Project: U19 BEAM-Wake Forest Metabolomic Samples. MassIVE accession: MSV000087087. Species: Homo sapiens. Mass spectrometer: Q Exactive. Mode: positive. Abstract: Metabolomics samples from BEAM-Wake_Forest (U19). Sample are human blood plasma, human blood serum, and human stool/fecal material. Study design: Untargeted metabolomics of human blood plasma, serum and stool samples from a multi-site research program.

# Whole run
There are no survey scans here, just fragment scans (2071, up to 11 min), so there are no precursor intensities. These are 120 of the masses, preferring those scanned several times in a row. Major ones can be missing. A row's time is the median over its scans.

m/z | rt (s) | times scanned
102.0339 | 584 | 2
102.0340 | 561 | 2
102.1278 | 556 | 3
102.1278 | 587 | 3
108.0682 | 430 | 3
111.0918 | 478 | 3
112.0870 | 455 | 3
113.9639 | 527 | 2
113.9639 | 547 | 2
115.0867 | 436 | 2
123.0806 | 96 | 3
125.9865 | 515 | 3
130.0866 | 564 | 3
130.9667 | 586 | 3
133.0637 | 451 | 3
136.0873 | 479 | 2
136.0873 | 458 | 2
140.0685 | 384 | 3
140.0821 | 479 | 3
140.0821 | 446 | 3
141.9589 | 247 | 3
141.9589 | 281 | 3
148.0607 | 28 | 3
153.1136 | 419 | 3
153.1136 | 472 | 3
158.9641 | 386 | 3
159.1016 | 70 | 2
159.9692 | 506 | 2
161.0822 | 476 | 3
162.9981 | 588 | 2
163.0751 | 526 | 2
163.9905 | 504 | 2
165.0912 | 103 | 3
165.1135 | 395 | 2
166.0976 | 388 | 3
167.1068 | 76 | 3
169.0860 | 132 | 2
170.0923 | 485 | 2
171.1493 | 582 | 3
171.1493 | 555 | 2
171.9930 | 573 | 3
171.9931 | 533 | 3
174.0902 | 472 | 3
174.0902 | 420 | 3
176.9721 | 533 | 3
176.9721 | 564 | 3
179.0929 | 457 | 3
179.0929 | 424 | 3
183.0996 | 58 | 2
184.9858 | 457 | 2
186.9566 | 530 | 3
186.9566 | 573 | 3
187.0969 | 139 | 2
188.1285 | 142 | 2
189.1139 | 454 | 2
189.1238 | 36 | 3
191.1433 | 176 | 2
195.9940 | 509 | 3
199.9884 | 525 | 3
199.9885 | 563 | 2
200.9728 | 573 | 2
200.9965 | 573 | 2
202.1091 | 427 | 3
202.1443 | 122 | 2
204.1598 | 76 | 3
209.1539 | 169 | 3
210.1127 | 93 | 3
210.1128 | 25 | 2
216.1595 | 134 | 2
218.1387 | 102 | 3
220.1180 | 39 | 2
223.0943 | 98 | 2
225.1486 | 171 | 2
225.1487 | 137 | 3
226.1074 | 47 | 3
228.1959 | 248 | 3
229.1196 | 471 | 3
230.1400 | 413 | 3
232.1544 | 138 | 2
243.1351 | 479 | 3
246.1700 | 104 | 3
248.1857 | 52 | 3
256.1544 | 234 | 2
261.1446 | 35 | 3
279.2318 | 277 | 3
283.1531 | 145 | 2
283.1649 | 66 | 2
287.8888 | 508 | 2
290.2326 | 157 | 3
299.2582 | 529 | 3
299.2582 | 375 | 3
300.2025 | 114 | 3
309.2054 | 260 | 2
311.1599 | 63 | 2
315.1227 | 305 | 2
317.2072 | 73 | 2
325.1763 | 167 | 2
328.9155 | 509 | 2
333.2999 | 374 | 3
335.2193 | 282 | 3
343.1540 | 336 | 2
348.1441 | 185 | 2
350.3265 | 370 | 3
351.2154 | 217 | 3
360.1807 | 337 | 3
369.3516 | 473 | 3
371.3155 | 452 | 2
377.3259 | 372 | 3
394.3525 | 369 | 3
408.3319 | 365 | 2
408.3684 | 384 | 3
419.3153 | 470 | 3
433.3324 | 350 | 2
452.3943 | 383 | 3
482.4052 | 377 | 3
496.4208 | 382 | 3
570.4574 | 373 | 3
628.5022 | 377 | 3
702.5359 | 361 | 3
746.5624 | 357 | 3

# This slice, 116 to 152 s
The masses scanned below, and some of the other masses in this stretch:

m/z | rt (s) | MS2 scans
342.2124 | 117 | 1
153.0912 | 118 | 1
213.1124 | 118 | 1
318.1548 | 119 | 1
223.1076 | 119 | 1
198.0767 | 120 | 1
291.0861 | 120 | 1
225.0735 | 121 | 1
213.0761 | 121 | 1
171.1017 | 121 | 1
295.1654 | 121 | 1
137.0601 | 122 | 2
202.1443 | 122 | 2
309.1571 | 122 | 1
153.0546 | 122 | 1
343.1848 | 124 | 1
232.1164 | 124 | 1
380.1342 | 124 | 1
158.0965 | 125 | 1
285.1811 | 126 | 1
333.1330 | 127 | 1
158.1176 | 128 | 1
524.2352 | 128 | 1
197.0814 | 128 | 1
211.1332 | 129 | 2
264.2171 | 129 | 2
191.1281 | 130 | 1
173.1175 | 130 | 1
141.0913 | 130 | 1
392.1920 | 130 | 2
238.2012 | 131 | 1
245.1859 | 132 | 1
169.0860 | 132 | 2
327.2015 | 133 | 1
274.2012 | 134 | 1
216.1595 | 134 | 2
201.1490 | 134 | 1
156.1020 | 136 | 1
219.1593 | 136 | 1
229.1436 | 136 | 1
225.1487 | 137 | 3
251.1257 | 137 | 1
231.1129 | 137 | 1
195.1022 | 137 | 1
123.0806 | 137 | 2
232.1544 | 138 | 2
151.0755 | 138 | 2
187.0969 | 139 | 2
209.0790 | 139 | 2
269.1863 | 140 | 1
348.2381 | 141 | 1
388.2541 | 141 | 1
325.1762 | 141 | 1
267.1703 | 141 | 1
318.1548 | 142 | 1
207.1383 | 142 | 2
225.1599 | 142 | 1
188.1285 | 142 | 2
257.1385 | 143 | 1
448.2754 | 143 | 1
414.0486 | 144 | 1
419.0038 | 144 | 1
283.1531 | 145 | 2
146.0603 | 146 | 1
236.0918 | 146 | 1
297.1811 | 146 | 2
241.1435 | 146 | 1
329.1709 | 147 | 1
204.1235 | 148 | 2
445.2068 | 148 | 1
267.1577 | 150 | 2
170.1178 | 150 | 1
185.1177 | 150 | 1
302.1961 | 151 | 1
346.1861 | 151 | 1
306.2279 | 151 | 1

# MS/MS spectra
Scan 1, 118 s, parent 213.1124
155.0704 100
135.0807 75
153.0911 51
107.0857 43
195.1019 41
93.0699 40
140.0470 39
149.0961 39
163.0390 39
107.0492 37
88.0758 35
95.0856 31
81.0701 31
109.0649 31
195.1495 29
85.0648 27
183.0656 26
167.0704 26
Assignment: Losses from the precursor: H2O to 195.1019, C2H4O2 to 153.0911, CH2O2 + H2O to 149.0961, C5H8O4 to 81.0701. By mass alone: 155.0704 C8H11O3+, 149.0961 C10H13O+, 135.0807 C9H11O+, 109.0649 C7H9O+, 107.0857 C8H11+, 107.0492 C7H7O+, 95.0856 C7H11+, 93.0699 C7H9+, 88.0758 C4H10NO+, 85.0648 C5H9O+, 81.0701 C6H9+.

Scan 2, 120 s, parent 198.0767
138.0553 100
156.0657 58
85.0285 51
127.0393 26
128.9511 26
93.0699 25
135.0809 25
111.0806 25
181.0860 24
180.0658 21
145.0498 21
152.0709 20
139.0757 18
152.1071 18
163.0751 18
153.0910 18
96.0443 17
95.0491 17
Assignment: Formula candidates: C9H12NO4+ 0.76. Top candidate: [M+H]+ of C9H11NO4. If C9H12NO4+: assigned ions: 180.0658 C9H10NO3+, 156.0657 C7H10NO3+, 152.0709 C8H10NO2+, 145.0498 C6H9O4+, 139.0757 C8H11O2+, 138.0553 C7H8NO2+, 127.0393 C6H7O3+, 111.0806 C7H11O+, 96.0443 C5H6NO+, 95.0491 C6H7O+, 93.0699 C7H9+, 85.0285 C4H5O2+. Losses from the precursor: H2O to 180.0658, C2H2O to 156.0657, CH2O2 to 152.0709, C2H4O2 to 138.0553.

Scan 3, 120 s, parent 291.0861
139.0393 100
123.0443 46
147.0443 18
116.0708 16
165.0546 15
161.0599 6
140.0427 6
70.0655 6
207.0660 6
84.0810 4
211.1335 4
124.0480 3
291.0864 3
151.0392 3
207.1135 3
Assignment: Likely epicatechin, Oc1cc(O)c2c(c1)OC(c1ccc(O)c(O)c1)C(O)C2 (C15H14O6, [M+H]+). Estimated probability 0.81.
Fragment ions: 291.0864: C15H15O6+ precursor; 207.0660: C11H11O4+ (C4H4O2 lost); 165.0546: C9H9O3+; 161.0599: C10H9O2+; 147.0443: C9H7O2+; 139.0393: C7H7O3+; 123.0443: C7H7O2+
Ranked candidates for C15H14O6 [M+H]+: epicatechin, Oc1cc(O)c2c(c1)OC(c1ccc(O)c(O)c1)C(O)C2 0.81; not listed 0.19

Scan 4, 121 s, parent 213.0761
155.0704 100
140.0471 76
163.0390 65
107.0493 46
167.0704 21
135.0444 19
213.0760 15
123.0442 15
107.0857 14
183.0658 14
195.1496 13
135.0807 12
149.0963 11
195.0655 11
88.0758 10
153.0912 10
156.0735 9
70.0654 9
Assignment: [M+H]+ of C10H12O5; best candidate, uncertain: Danielone, COc1cc(C(=O)CO)cc(OC)c1O. Estimated probability 0.63.
Fragment ions: 213.0760: C10H13O5+ precursor; 195.0655: C10H11O4+ (H2O lost); 183.0658: C9H11O4+ (CH2O lost); 167.0704: C9H11O3+ (CH2O2 lost); 163.0390: C9H7O3+; 155.0704: C8H11O3+ (C2H2O2 lost); 140.0471: C7H8O3+•; 135.0807: C9H11O+ (CH2O4 lost); 135.0444: C8H7O2+ (C2H6O3 lost); 123.0442: C7H7O2+ (C3H6O3 lost); 107.0857: C8H11+; 107.0493: C7H7O+
Ranked candidates for C10H12O5 [M+H]+: Danielone, COc1cc(C(=O)CO)cc(OC)c1O 0.63; not listed 0.37

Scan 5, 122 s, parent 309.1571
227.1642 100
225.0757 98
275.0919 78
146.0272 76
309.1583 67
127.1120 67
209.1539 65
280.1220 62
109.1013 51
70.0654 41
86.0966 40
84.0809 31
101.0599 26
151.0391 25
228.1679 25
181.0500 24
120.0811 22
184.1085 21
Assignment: By mass alone: 127.1120 C8H15O+, 120.0811 C8H10N+, 109.1013 C8H13+, 101.0599 C5H9O2+, 86.0966 C5H12N+, 84.0809 C5H10N+, 70.0654 C4H8N+.

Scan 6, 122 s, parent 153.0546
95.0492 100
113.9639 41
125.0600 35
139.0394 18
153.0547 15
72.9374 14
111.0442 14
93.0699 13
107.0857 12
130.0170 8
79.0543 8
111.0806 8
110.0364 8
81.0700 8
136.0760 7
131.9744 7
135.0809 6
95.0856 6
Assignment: Ion C8H9O3+, likely [M+H]+ of C8H8O3; structure open. Estimated probability 0.82.
Fragment ions: 153.0547: C8H9O3+ precursor; 139.0394: C7H7O3+ (CH2 lost); 125.0600: C7H9O2+ (CO lost); 111.0442: C6H7O2+ (C2H2O lost); 95.0492: C6H7O+ (C2H2O2 lost); 81.0700: C6H9+ (C2O3 lost); 79.0543: C6H7+ (C2H2O3 lost)

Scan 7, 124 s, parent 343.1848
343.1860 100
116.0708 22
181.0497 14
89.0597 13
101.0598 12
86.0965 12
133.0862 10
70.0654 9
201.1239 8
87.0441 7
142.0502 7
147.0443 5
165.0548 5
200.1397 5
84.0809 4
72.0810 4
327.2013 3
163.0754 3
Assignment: By mass alone: 142.0502 C6H8NO3+, 133.0862 C6H13O3+, 116.0708 C5H10NO2+, 101.0598 C5H9O2+, 89.0597 C4H9O2+, 87.0441 C4H7O2+, 86.0965 C5H12N+, 84.0809 C5H10N+, 72.0810 C4H10N+, 70.0654 C4H8N+.

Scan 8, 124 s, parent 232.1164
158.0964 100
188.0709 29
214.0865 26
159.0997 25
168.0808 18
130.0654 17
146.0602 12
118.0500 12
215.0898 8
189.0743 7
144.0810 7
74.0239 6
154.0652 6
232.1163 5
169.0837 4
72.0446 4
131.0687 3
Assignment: [M+H]+ of C13H14N2O2; best candidate, uncertain: Tetrahydroharman-3-carboxylic acid, CC1NC(C(=O)O)Cc2c1[nH]c1ccccc21. What was isolated is the M+1 isotope of that ion. Estimated probability 0.63.

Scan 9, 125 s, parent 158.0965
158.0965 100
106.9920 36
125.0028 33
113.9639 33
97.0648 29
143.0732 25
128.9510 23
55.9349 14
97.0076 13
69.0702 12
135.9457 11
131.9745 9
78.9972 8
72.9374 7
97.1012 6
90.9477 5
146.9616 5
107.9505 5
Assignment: Ion formula C11H12N+; adduct and structure open. Possibly formed in the source.

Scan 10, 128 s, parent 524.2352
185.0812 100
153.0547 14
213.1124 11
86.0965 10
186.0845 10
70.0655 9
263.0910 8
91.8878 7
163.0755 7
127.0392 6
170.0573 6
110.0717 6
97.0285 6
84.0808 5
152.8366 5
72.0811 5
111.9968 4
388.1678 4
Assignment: Ion C22H38NO13+, likely [M+NH4]+ of C22H34O13; structure open. This scan alone may not settle the call. Estimated probability 0.77.
Fragment ions: 263.0910: C14H15O5+; 213.1124: C11H17O4+; 185.0812: C9H13O4+; 163.0755: C10H11O2+; 153.0547: C8H9O3+; 127.0392: C6H7O3+; 97.0285: C5H5O2+

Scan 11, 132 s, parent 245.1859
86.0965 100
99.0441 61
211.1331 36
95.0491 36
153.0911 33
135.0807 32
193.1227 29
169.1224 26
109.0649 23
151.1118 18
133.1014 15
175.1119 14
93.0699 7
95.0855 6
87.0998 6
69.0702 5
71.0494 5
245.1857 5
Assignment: Ion C12H25N2O3+, likely [M+H]+ of C12H24N2O3; structure open. Estimated probability 0.99.
Fragment ions: 245.1857: C12H25N2O3+ precursor; 169.1224: C10H17O2+ (C2H8N2O lost); 153.0911: C9H13O2+; 151.1118: C10H15O+; 135.0807: C9H11O+; 133.1014: C10H13+; 109.0649: C7H9O+; 99.0441: C5H7O2+; 95.0855: C7H11+; 95.0491: C6H7O+; 93.0699: C7H9+; 86.0965: C5H12N+; 71.0494: C4H7O+; 69.0702: C5H9+
Ranked candidates for C12H24N2O3 [M+H]+: H-Leu-Ile-OH, CCC(C)C(NC(=O)C(N)CC(C)C)C(=O)O 0.06; Leucylleucine, CC(C)CC(N)C(=O)NC(CC(C)C)C(=O)O 0.05; not listed 0.89

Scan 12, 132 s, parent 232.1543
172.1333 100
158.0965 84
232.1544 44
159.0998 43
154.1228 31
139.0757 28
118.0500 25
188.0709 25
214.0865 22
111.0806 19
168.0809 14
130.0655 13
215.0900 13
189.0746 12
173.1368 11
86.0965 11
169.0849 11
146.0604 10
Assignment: Ion formula C11H22NO4+; adduct and structure open. This scan alone may not settle the call.

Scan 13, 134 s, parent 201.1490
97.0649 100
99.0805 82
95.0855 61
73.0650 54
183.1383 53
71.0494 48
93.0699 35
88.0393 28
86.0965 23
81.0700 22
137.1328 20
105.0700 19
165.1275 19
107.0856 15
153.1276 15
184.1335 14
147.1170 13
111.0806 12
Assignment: Losses from the precursor: H2O to 183.1383, 2 H2O to 165.1275, 3 H2O to 147.1170, CH2O2 + H2O to 137.1328. By mass alone: 153.1276 C10H17O+, 137.1328 C10H17+, 111.0806 C7H11O+, 99.0805 C6H11O+, 97.0649 C6H9O+, 95.0855 C7H11+, 81.0700 C6H9+, 73.0650 C4H9O+, 71.0494 C4H7O+.

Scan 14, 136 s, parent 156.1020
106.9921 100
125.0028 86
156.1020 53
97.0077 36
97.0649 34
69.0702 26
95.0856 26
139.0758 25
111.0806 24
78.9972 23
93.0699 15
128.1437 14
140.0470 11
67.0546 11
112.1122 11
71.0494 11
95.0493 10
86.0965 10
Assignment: Ion C8H14NO2+, likely [M+H]+ of C8H13NO2; structure open. Some main peaks are unassigned, so the spectrum may be mixed.

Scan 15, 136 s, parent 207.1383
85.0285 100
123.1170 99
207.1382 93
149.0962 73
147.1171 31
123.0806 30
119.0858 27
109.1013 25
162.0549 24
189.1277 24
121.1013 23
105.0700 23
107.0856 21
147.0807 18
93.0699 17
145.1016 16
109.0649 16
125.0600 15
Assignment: Ion formula C13H19O2+; adduct and structure open. Estimated probability 1.00.
Fragment ions: 207.1382: C13H19O2+ precursor; 189.1277: C13H17O+ (H2O lost); 149.0962: C10H13O+ (C3H6O lost); 147.1171: C11H15+ (C2H4O2 lost); 147.0807: C10H11O+ (C3H8O lost); 145.1016: C11H13+ (C2H6O2 lost); 125.0600: C7H9O2+ (C6H10 lost); 123.1170: C9H15+ (C4H4O2 lost); 123.0806: C8H11O+ (C5H8O lost); 121.1013: C9H13+ (C4H6O2 lost); 119.0858: C9H11+ (C4H8O2 lost); 109.1013: C8H13+ (C5H6O2 lost); 109.0649: C7H9O+ (C6H10O lost); 107.0856: C8H11+; 105.0700: C8H9+; 93.0699: C7H9+; 85.0285: C4H5O2+

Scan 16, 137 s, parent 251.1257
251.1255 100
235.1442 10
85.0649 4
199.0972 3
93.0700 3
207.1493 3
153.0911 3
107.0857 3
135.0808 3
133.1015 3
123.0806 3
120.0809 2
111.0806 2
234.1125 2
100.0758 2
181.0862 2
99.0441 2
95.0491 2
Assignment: By mass alone: 123.0806 C8H11O+, 120.0809 C8H10N+, 111.0806 C7H11O+, 107.0857 C8H11+, 100.0758 C5H10NO+, 99.0441 C5H7O2+, 95.0491 C6H7O+, 93.0700 C7H9+, 85.0649 C5H9O+.

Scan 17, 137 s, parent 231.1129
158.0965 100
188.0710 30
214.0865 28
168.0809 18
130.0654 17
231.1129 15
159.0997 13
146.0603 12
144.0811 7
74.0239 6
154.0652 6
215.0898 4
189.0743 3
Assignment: [M+H]+, C13H14N2O2, CC1NC(C(=O)O)Cc2c1[nH]c1ccccc21, Tetrahydroharman-3-carboxylic acid [level 2].
Fragment ions: 231.1129: C13H15N2O2+ precursor; 214.0865: C13H12NO2+ (NH3 lost); 188.0710: C11H10NO2+ (C2H5N lost); 168.0809: C12H10N+ (CH5NO2 lost); 158.0965: C11H12N+ (C2H3NO2 lost); 154.0652: C11H8N+ (C2H7NO2 lost); 146.0603: C9H8NO+ (C4H7NO lost); 144.0811: C10H10N+ (C3H5NO2 lost); 130.0654: C9H8N+ indolylmethyl (quinolinium); 74.0239: C2H4NO2+

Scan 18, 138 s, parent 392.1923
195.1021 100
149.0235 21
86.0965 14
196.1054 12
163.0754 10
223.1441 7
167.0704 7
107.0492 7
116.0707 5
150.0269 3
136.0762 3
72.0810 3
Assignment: Ion C17H30NO9+, likely [M+NH4]+ of C17H26O9; structure open. Estimated probability 0.99.
Fragment ions: 195.1021: C11H15O3+; 167.0704: C9H11O3+; 163.0754: C10H11O2+; 149.0235: C8H5O3+; 107.0492: C7H7O+
Ranked candidates for C17H26O9 [M+NH4]+: CCC(O)c1cc(OC)c(OC2OC(CO)C(O)C(O)C2O)c(OC)c1 0.26; not listed 0.74

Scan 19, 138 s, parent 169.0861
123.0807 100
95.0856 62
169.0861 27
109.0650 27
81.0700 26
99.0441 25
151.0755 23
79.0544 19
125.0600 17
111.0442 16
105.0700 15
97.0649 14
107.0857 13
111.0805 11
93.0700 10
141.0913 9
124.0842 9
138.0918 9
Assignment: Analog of Terrein (CCCC1CC(=O)C(=O)C1=O); mass difference +14.0157, +CH2. So [M+H]+ of C9H12O3. The formula is firmer than the structure.
Fragment ions: 169.0861: C9H13O3+ precursor; 151.0755: C9H11O2+ (H2O lost); 141.0913: C8H13O2+ (CO lost); 125.0600: C7H9O2+ (C2H4O lost); 123.0807: C8H11O+ (CH2O2 lost); 111.0805: C7H11O+ (C2H2O2 lost); 111.0442: C6H7O2+ (C3H6O lost); 109.0650: C7H9O+ (C2H4O2 lost); 107.0857: C8H11+ (CH2O3 lost); 105.0700: C8H9+ (CH2O2 + H2O lost); 99.0441: C5H7O2+ (C4H6O lost); 97.0649: C6H9O+ (C3H4O2 lost); 95.0856: C7H11+ (C2H2O3 lost); 93.0700: C7H9+ (C2H4O3 lost); 81.0700: C6H9+ (C3H4O3 lost); 79.0544: C6H7+ (C3H6O3 lost)

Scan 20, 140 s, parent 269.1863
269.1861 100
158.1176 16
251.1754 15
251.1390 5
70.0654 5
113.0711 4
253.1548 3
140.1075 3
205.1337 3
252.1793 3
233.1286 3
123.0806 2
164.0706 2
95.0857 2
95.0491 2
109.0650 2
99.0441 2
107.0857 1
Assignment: Tentative composition C14H25N2O3+. Estimated probability 0.65.
Fragment ions: 269.1861: C14H25N2O3+ precursor; 253.1548: C13H21N2O3+ (CH4 lost); 251.1754: C14H23N2O2+ (H2O lost); 205.1337: C12H17N2O+; 158.1176: C8H16NO2+; 140.1075: C8H14NO+; 123.0806: C8H11O+; 113.0711: C5H9N2O+; 109.0650: C7H9O+; 107.0857: C8H11+; 99.0441: C5H7O2+; 95.0857: C7H11+; 95.0491: C6H7O+; 70.0654: C4H8N+

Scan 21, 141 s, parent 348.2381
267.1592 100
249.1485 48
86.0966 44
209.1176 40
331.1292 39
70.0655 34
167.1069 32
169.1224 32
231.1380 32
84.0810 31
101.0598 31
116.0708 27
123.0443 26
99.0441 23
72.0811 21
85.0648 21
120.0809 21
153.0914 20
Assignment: Formula candidates: C17H34NO6+ 0.75. If C17H34NO6+: assigned product ions: 267.1592 C15H23O4+, 249.1485 C15H21O3+, 231.1380 C15H19O2+, 169.1224 C10H17O2+, 167.1069 C10H15O2+, 153.0914 C9H13O2+, 123.0443 C7H7O2+, 101.0598 C5H9O2+, 99.0441 C5H7O2+, 85.0648 C5H9O+.

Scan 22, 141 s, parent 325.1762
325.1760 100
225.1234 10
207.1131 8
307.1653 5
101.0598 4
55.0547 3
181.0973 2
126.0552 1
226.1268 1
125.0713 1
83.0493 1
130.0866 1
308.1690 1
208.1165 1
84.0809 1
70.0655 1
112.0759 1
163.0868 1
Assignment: Tentative composition C16H25N2O5+. Estimated probability 0.80.
Fragment ions: 325.1760: C16H25N2O5+ precursor; 307.1653: C16H23N2O4+ (H2O lost); 225.1234: C11H17N2O3+; 207.1131: C11H15N2O2+; 181.0973: C9H13N2O2+; 163.0868: C9H11N2O+; 130.0866: C6H12NO2+; 126.0552: C6H8NO2+; 125.0713: C6H9N2O+; 112.0759: C6H10NO+; 101.0598: C5H9O2+; 84.0809: C5H10N+; 83.0493: C5H7O+; 70.0655: C4H8N+; 55.0547: C4H7+

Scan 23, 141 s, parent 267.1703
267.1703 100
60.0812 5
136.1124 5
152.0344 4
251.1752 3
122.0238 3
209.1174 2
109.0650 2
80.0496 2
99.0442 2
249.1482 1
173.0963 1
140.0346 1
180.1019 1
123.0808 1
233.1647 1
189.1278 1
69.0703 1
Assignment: Tentative composition C14H23N2O3+. Estimated probability 0.57.
Fragment ions: 267.1703: C14H23N2O3+ precursor; 209.1174: C12H17O3+ (C2H6N2 lost); 189.1278: C13H17O+ (CH6N2O2 lost); 180.1019: C10H14NO2+ (C4H9NO lost); 173.0963: C12H13O+; 152.0344: C7H6NO3+; 140.0346: C6H6NO3+; 136.1124: C9H14N+; 123.0808: C8H11O+; 122.0238: C6H4NO2+; 109.0650: C7H9O+; 99.0442: C5H7O2+; 80.0496: C5H6N+; 69.0703: C5H9+; 60.0812: C3H10N+

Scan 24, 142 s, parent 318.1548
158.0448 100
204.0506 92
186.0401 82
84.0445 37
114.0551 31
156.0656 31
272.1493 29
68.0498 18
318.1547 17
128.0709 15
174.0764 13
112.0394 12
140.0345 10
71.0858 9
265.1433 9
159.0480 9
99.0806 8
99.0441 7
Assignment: Ion C14H24NO7+, likely [M+H]+ of C14H23NO7; structure open. Estimated probability 0.98.
Fragment ions: 318.1547: C14H24NO7+ precursor; 272.1493: C13H22NO5+ (CH2O2 lost); 204.0506: C7H10NO6+; 186.0401: C7H8NO5+; 174.0764: C7H12NO4+; 158.0448: C6H8NO4+; 156.0656: C7H10NO3+; 140.0345: C6H6NO3+; 128.0709: C6H10NO2+; 114.0551: C5H8NO2+; 112.0394: C5H6NO2+; 99.0806: C6H11O+; 99.0441: C5H7O2+; 84.0445: C4H6NO+; 71.0858: C5H11+; 68.0498: C4H6N+

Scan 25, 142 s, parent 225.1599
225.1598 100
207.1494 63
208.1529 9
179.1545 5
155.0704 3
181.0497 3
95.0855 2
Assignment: Ion C12H21N2O2+, likely [M+H]+ of C12H20N2O2; structure open. Estimated probability 0.96.
Fragment ions: 225.1598: C12H21N2O2+ precursor; 207.1494: C12H19N2O+ (H2O lost); 179.1545: C11H19N2+ (CH2O2 lost)
Ranked candidates for C12H20N2O2 [M+H]+: 8-(1-methylimidazol-2-yl)octanoic acid, Cn1ccnc1CCCCCCCC(=O)O 0.16; not listed 0.84

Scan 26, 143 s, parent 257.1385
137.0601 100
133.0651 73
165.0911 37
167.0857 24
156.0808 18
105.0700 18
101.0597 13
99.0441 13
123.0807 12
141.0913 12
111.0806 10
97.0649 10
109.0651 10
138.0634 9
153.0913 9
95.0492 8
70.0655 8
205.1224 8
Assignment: Ion formula C13H21O5+; adduct and structure open. Estimated probability 0.99.
Fragment ions: 167.0857: C13H11+; 165.0911: C10H13O2+ (C3H8O3 lost); 153.0913: C9H13O2+; 141.0913: C8H13O2+; 137.0601: C8H9O2+; 133.0651: C9H9O+; 123.0807: C8H11O+; 111.0806: C7H11O+; 109.0651: C7H9O+; 105.0700: C8H9+; 101.0597: C5H9O2+; 99.0441: C5H7O2+; 97.0649: C6H9O+; 95.0492: C6H7O+

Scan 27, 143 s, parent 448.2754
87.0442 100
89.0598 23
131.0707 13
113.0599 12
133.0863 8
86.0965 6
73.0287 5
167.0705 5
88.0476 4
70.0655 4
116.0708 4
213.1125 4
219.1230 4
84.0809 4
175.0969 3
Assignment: Tentative composition C18H42NO11+. Estimated probability 0.66.
Fragment ions: 167.0705: C9H11O3+; 133.0863: C6H13O3+; 131.0707: C6H11O3+; 113.0599: C6H9O2+; 89.0598: C4H9O2+; 87.0442: C4H7O2+; 73.0287: C3H5O2+

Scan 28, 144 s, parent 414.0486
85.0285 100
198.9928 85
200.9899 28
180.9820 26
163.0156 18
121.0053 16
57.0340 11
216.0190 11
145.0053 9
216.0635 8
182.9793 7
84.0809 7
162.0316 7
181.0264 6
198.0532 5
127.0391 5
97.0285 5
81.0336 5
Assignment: Ion formula C12H23Cl3NO8+; adduct and structure open. Estimated probability 1.00.
Fragment ions: 216.0635: C6H15ClNO5+; 216.0190: C6H12Cl2NO3+; 198.9928: C6H9Cl2O3+; 198.0532: C6H13ClNO4+; 181.0264: C6H10ClO4+; 180.9820: C6H7Cl2O2+; 163.0156: C6H8ClO3+; 162.0316: C6H9ClNO2+; 145.0053: C6H6ClO2+; 127.0391: C6H7O3+; 121.0053: C4H6ClO2+; 97.0285: C5H5O2+; 85.0285: C4H5O2+; 81.0336: C5H5O+; 57.0340: C3H5O+

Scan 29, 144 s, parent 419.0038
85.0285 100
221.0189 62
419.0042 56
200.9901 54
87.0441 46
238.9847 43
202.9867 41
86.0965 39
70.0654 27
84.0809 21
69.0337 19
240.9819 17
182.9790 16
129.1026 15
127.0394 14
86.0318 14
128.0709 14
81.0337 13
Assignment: By mass alone: 129.1026 C6H13N2O+, 128.0709 C6H10NO2+, 127.0394 C6H7O3+, 87.0441 C4H7O2+, 86.0965 C5H12N+, 85.0285 C4H5O2+, 84.0809 C5H10N+, 81.0337 C5H5O+, 70.0654 C4H8N+, 69.0337 C4H5O+.

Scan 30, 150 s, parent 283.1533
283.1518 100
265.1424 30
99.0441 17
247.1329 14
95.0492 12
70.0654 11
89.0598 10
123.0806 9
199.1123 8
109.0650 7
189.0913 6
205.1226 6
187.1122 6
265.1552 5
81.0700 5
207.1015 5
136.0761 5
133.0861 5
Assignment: Losses from the precursor: H2O to 265.1424, 2 H2O to 247.1329. By mass alone: 136.0761 C8H10NO+, 133.0861 C6H13O3+, 123.0806 C8H11O+, 109.0650 C7H9O+, 99.0441 C5H7O2+, 95.0492 C6H7O+, 89.0598 C4H9O2+, 81.0700 C6H9+, 70.0654 C4H8N+.

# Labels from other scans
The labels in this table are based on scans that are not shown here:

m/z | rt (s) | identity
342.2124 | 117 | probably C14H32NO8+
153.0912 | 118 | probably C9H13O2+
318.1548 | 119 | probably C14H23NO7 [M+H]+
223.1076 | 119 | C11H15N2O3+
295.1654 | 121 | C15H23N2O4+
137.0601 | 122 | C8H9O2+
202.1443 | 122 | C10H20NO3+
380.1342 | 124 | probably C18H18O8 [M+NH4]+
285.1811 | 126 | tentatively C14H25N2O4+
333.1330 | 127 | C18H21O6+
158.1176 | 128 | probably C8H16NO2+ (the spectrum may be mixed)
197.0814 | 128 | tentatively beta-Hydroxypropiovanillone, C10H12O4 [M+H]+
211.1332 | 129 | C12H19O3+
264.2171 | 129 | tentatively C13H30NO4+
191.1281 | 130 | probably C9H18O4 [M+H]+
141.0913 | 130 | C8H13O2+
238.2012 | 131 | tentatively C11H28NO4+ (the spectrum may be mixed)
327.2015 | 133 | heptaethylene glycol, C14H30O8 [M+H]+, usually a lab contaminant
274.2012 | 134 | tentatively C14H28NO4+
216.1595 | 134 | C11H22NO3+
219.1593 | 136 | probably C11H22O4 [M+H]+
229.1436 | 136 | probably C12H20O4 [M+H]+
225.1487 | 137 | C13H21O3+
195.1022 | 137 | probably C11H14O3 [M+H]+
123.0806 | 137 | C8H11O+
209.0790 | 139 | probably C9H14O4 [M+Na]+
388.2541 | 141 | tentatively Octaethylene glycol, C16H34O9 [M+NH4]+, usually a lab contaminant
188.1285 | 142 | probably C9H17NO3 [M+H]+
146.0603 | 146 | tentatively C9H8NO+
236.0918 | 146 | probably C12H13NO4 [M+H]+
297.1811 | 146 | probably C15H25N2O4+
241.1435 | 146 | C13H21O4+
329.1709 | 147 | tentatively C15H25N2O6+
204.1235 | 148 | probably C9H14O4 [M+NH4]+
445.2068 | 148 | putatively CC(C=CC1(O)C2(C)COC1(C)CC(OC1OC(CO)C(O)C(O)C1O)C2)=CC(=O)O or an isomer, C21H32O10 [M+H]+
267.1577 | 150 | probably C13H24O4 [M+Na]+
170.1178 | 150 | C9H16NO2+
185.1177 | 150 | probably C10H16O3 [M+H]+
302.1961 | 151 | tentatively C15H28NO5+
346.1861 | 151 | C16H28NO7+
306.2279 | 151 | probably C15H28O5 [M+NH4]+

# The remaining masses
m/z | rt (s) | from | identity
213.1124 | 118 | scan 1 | unknown
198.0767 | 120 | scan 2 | unknown
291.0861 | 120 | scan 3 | likely epicatechin, C15H14O6 [M+H]+
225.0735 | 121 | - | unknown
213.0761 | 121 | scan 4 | tentatively Danielone, C10H12O5 [M+H]+
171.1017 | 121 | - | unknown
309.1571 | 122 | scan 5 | unknown
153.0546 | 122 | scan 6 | probably C8H8O3 [M+H]+
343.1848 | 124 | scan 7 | unknown
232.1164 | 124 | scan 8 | perhaps an isotope peak of C13H15N2O2+
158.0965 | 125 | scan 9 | probably C11H12N+
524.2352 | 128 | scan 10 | probably C22H34O13 [M+NH4]+
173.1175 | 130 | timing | probably [M+H-H2O]+ of the molecule that gives 191.1281 (C9H18O4)
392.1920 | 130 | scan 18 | probably C17H26O9 [M+NH4]+
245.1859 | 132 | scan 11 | probably C12H24N2O3 [M+H]+
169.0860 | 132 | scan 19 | probably C9H12O3 [M+H]+
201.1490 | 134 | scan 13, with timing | probably [M+H-H2O]+ of the molecule that gives 219.1593 (C11H22O4)
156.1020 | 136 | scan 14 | probably C8H13NO2 [M+H]+ (the spectrum may be mixed)
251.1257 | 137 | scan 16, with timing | probably [M+Na]+ of the molecule that gives 229.1436 (C12H20O4)
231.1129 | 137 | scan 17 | putatively Tetrahydroharman-3-carboxylic acid, C13H14N2O2 [M+H]+
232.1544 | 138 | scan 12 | probably C11H22NO4+
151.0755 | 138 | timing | probably [M+H-2H2O]+ of the molecule that gives 209.0790 (C9H14O4)
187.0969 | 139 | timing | probably [M+H]+ of the molecule that gives 209.0790 (C9H14O4)
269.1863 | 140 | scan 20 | tentatively C14H25N2O3+
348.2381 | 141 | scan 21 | unknown
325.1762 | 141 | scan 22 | tentatively C16H25N2O5+
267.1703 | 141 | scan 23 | tentatively C14H23N2O3+
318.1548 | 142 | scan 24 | probably C14H23NO7 [M+H]+
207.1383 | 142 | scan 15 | C13H19O2+
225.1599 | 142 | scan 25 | probably C12H20N2O2 [M+H]+
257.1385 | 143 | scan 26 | C13H21O5+
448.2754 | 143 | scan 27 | tentatively C18H42NO11+
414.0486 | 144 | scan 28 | C12H23Cl3NO8+
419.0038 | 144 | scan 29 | unknown
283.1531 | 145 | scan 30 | unknown

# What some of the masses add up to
- At 130 s, 2 masses probably come from one molecule, C9H18O4: 191.1281 [M+H]+ and 173.1175 [M+H-H2O]+.
- At 136 s, 2 masses probably come from one molecule, C11H22O4: 219.1593 [M+H]+ and 201.1490 [M+H-H2O]+.
- At 136 s, 2 masses probably come from one molecule, C12H20O4: 229.1436 [M+H]+ and 251.1257 [M+Na]+.
- At 139 s, 3 masses probably come from one molecule, C9H14O4: 209.0790 [M+Na]+, 187.0969 [M+H]+ and 151.0755 [M+H-2H2O]+.